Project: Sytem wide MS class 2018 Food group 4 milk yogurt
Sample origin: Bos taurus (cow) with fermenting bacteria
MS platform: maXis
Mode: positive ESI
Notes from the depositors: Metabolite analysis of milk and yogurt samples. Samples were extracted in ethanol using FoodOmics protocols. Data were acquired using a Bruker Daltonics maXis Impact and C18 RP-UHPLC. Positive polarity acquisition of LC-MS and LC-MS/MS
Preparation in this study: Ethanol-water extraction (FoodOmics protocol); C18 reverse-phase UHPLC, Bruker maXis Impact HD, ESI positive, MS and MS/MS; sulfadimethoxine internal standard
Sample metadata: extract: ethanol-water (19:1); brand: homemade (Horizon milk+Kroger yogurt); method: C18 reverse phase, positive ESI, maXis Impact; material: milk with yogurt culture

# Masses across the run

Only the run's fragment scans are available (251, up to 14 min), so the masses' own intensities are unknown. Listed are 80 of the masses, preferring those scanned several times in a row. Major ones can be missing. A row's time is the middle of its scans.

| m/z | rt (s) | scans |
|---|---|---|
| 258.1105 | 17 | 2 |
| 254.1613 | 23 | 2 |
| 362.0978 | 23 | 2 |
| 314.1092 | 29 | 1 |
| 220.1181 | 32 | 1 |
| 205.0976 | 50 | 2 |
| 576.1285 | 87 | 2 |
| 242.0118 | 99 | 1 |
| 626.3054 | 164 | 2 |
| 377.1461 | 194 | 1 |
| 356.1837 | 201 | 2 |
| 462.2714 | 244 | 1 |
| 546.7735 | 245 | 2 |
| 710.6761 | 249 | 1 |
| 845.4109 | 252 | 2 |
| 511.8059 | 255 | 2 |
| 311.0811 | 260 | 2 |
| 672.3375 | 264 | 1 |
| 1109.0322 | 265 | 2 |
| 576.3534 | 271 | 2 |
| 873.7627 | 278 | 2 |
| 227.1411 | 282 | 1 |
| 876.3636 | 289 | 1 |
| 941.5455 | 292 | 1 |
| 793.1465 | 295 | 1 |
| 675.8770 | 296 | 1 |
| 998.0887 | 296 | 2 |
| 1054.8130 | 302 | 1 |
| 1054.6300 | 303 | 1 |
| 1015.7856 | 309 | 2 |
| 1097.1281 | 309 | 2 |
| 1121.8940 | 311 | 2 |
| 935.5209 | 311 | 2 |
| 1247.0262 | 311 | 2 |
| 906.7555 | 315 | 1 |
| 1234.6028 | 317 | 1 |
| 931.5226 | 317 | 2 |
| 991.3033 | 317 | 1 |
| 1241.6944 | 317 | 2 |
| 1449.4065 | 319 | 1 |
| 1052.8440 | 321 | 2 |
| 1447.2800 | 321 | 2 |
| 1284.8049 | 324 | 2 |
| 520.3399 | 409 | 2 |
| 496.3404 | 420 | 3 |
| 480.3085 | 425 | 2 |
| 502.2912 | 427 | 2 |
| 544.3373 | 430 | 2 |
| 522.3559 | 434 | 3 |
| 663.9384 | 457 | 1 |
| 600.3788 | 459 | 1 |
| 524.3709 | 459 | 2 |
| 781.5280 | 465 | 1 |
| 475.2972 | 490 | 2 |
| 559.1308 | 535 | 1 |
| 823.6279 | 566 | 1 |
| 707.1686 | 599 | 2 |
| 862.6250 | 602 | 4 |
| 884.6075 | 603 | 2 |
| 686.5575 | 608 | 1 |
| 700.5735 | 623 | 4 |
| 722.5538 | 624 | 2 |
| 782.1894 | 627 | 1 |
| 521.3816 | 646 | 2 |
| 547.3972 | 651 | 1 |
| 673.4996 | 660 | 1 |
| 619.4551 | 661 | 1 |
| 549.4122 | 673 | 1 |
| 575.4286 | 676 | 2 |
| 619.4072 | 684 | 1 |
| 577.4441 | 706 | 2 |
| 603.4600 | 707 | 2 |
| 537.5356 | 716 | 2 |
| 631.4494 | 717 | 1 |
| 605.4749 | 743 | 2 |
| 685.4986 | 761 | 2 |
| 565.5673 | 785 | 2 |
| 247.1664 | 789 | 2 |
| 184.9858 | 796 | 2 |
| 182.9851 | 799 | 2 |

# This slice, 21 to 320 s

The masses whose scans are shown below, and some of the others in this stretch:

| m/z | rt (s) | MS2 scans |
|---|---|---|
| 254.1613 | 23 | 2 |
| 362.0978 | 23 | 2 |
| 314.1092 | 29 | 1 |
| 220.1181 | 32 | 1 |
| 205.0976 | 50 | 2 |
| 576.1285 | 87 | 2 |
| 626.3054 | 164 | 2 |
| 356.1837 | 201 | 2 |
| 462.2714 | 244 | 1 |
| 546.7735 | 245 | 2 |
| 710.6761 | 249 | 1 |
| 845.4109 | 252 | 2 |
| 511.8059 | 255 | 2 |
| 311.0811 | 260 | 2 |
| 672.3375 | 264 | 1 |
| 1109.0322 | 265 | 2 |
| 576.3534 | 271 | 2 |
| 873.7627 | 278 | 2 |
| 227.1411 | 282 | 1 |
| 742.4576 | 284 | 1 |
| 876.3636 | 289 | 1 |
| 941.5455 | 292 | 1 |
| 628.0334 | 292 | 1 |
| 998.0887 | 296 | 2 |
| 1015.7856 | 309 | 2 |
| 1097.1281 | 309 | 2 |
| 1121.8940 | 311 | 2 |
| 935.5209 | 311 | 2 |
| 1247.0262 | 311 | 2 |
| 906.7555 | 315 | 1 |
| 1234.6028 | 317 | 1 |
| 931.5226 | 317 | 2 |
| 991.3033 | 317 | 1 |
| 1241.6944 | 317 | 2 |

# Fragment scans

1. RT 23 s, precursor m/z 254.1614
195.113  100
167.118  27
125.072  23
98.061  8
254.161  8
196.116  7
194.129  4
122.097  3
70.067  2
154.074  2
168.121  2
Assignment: Tentatively Verpacamide A, NC(N)=NCCCC1NC(=O)C2CCCN2C1=O or a related isomer (C11H19N5O2, [M+H]+). Estimated probability 0.68. Likely class: Carboxylic acids and derivatives.
Fragment ions:
  254.161 = C11H20N5O2+ precursor
  195.113 = C10H15N2O2+ loss of CH5N3
  167.118 = C9H15N2O+ loss of C2H5N3O
  125.072 = C6H9N2O+
  98.061 = C5H8NO+

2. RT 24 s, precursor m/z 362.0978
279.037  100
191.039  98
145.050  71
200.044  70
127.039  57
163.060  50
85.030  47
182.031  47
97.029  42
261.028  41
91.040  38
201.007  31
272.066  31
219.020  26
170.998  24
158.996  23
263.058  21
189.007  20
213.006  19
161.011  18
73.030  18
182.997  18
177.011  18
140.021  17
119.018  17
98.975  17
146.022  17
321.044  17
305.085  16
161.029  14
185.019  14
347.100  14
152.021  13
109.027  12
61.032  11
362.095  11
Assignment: Small ions: 97.029 C5H5O2+, 91.040 C3H7O3+.

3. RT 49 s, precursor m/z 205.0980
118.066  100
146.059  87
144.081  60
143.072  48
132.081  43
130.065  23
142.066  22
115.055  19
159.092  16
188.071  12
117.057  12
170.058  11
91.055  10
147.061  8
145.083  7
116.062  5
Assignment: Likely Tryptophan, NC(Cc1c[nH]c2ccccc12)C(=O)O (C11H12N2O2, [M+H]+). Estimated probability 0.72. Likely class: Indoles and derivatives.
Fragment ions:
  188.071 = C11H10NO2+ loss of NH3
  159.092 = C10H11N2+ tryptophan immonium
  144.081 = C10H10N+ loss of CH3NO2
  142.066 = C10H8N+ loss of CH5NO2
  132.081 = C9H10N+ from *Cc1c[nH]c2ccccc12
  130.065 = C9H8N+ indolylmethyl (quinolinium)
  118.066 = C8H8N+ from *c1c[nH]c2ccccc12
  117.057 = C8H7N+•
  115.055 = C9H7+ loss of C2H6N2O2
  91.055 = C7H7+
Candidates for C11H12N2O2 [M+H]+, with the chance of each:
  Tryptophan, NC(Cc1c[nH]c2ccccc12)C(=O)O 72%
  something else 28%

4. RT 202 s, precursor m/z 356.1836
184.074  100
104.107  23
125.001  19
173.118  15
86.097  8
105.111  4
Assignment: Likely the lipid LPC 6:0 (C14H30NO7P, [M+H]+). Estimated probability 0.75.
Fragment ions:
  184.074 = C5H15NO4P+
  173.118 = C9H17O3+
  125.001 = C2H6O4P+
  104.107 = C5H14NO+
  86.097 = C5H12N+

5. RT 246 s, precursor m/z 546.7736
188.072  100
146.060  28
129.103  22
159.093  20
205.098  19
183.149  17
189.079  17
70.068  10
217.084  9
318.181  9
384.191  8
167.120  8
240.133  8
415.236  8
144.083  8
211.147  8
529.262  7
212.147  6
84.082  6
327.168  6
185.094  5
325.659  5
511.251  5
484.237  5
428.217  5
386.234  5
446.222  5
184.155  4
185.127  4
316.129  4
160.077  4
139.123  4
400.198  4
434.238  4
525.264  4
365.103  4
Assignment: Small ions: 159.093 C10H11N2+, 129.103 C6H13N2O+, 84.082 C5H10N+. Possible markers: 159.093 (tryptophan immonium).

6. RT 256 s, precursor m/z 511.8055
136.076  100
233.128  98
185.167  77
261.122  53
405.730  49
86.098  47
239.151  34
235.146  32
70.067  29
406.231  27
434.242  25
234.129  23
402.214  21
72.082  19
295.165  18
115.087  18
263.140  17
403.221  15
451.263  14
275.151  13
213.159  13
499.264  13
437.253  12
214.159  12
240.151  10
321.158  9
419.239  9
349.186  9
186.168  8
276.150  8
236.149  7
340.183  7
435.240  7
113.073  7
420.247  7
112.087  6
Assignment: Small ions: 136.076 C8H10NO+, 115.087 C5H11N2O+. Possible markers: 136.076 (tyrosine immonium).

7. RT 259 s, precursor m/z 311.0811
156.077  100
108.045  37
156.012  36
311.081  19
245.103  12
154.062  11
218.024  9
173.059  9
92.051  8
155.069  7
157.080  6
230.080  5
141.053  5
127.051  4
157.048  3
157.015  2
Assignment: Likely Sulfadimethoxine, COc1cc(NS(=O)(=O)c2ccc(N)cc2)nc(OC)n1 (C12H14N4O4S, [M+H]+). Estimated probability 0.79. Likely class: Benzene and substituted derivatives.
Fragment ions:
  311.081 = C12H15N4O4S+ precursor
  218.024 = C6H8N3O4S+ from *S(=O)(=O)Nc1cc(OC)nc(OC)n1
  156.077 = C6H10N3O2+ from *Nc1cc(OC)nc(OC)n1
  156.012 = C6H6NO2S+ from *S(=O)(=O)c1ccc(N)cc1
  154.062 = C6H8N3O2+ from *Nc1cc(OC)nc(OC)n1
  127.051 = C5H7N2O2+
  108.045 = C6H6NO+
  92.051 = C6H6N+ from *c1ccc(N)cc1
Candidates for C12H14N4O4S [M+H]+, with the chance of each:
  Sulfadimethoxine, COc1cc(NS(=O)(=O)c2ccc(N)cc2)nc(OC)n1 79%
  sulphamoprine, COc1cc(OC)nc(NS(=O)(=O)c2ccc(N)cc2)n1 9%
  Sulfadoxine, COc1ncnc(NS(=O)(=O)c2ccc(N)cc2)c1OC 5%
  something else 7%

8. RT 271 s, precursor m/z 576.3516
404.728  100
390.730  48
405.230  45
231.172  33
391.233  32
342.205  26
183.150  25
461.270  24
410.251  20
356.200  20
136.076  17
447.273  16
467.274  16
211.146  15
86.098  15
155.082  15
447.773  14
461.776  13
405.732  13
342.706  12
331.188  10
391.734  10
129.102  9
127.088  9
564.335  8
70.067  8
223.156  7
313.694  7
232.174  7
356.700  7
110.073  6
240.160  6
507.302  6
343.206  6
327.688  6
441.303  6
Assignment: Best ion formula, uncertain: C28H46N7O6+. This spectrum alone may not be enough to confirm it. Estimated probability 0.79.
Fragment ions:
  461.270 = C26H33N6O2+
  447.273 = C22H35N6O4+
  405.230 = C23H33O6+
  391.233 = C15H31N6O6+
  356.200 = C22H28O4+•
  240.160 = C13H22NO3+
  231.172 = C11H23N2O3+
  211.146 = C11H19N2O2+
  183.150 = C10H19N2O+
  155.082 = C7H11N2O2+
  136.076 = C8H10NO+
  129.102 = C6H13N2O+

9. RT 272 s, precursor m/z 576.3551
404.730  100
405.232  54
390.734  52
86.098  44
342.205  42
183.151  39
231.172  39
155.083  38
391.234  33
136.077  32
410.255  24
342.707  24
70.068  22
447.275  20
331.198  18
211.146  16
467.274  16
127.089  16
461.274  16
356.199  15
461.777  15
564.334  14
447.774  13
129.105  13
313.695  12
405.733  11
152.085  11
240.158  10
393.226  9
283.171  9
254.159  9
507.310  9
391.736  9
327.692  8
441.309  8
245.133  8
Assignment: Small ions: 155.083 C7H11N2O2+.

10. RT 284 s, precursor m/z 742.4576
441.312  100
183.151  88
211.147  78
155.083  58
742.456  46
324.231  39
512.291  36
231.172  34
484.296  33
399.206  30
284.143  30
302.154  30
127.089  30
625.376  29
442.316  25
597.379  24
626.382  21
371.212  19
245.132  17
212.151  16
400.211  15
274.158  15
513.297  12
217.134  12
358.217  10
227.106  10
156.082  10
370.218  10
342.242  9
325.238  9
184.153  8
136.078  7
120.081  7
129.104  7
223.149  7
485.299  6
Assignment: Small ions: 156.082 C11H10N+, 120.081 C8H10N+.

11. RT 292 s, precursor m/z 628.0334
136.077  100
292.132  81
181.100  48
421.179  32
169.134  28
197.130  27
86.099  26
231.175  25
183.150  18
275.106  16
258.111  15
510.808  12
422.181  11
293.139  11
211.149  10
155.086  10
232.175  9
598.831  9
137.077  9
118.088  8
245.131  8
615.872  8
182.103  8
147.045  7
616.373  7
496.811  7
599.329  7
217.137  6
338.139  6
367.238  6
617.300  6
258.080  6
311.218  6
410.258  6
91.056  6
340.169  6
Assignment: Small ions: 169.134 C9H17N2O+, 155.086 C12H11+.

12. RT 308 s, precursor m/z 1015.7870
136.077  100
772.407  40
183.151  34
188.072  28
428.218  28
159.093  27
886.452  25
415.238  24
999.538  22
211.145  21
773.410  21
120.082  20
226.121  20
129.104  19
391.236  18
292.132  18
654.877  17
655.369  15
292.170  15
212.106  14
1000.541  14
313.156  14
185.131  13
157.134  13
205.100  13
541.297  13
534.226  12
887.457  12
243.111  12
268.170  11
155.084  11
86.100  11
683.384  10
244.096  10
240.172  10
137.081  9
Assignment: Small ions: 159.093 C10H11N2+, 157.134 C8H17N2O+. Possible markers: 159.093 (tryptophan immonium).

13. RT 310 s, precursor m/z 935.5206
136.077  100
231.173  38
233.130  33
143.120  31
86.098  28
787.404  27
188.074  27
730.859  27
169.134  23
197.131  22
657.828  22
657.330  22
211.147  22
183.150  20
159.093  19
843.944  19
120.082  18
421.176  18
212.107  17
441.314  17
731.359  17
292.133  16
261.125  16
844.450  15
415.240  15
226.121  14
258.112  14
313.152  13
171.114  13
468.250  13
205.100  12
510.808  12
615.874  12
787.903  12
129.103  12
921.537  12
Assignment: Small ions: 171.114 C8H15N2O2+, 169.134 C9H17N2O+, 129.103 C6H13N2O+.

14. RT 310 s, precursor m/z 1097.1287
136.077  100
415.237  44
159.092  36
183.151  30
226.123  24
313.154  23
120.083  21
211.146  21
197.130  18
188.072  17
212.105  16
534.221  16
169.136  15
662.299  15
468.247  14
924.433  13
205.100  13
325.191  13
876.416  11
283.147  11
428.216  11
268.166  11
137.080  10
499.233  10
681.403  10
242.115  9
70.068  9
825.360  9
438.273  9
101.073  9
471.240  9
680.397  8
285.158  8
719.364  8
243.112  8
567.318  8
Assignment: Small ions: 159.092 C10H11N2+, 136.077 C8H10NO+. Possible markers: 159.092 (tryptophan immonium), 136.077 (tyrosine immonium).

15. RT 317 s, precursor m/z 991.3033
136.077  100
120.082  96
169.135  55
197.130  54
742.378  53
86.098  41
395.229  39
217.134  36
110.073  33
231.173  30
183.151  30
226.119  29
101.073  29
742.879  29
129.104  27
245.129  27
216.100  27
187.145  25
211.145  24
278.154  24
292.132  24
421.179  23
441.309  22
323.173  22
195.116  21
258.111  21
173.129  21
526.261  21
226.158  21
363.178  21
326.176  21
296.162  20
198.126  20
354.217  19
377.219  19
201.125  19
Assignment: Small ions: 173.129 C8H17N2O2+, 169.135 C9H17N2O+.

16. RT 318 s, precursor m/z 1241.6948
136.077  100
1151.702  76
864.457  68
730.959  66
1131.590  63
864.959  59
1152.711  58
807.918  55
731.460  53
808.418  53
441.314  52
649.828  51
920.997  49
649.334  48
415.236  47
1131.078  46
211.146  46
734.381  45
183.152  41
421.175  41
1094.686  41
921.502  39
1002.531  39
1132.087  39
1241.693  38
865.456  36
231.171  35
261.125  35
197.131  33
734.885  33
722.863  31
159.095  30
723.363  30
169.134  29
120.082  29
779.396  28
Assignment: Small ions: 169.134 C9H17N2O+.

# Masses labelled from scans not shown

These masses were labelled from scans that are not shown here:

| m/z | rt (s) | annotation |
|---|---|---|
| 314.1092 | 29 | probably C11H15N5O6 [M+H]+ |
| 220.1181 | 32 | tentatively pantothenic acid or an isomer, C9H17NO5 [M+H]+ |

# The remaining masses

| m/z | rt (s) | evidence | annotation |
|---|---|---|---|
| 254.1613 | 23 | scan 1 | tentatively Verpacamide A or an isomer, C11H19N5O2 [M+H]+ |
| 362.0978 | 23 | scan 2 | no label |
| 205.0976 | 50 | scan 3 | likely Tryptophan, C11H12N2O2 [M+H]+ |
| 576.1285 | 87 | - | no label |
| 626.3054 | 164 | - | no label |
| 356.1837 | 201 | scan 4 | likely LPC 6:0, C14H30NO7P [M+H]+ |
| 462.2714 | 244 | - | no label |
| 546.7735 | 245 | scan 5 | no label |
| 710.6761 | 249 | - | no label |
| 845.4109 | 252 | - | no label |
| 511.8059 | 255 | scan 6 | no label |
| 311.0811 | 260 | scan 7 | likely Sulfadimethoxine, C12H14N4O4S [M+H]+, often an added standard |
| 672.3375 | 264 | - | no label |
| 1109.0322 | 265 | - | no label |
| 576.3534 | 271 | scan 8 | tentatively C28H46N7O6+ |
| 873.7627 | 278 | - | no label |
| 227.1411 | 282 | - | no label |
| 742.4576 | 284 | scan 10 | no label |
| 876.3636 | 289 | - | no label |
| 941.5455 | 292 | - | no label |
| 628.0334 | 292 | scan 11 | no label |
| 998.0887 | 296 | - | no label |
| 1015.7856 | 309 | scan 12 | no label |
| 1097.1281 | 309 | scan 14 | no label |
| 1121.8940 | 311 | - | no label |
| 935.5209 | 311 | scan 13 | no label |
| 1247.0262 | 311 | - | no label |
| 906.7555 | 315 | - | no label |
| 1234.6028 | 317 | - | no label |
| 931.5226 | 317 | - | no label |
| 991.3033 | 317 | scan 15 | no label |
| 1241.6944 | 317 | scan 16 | no label |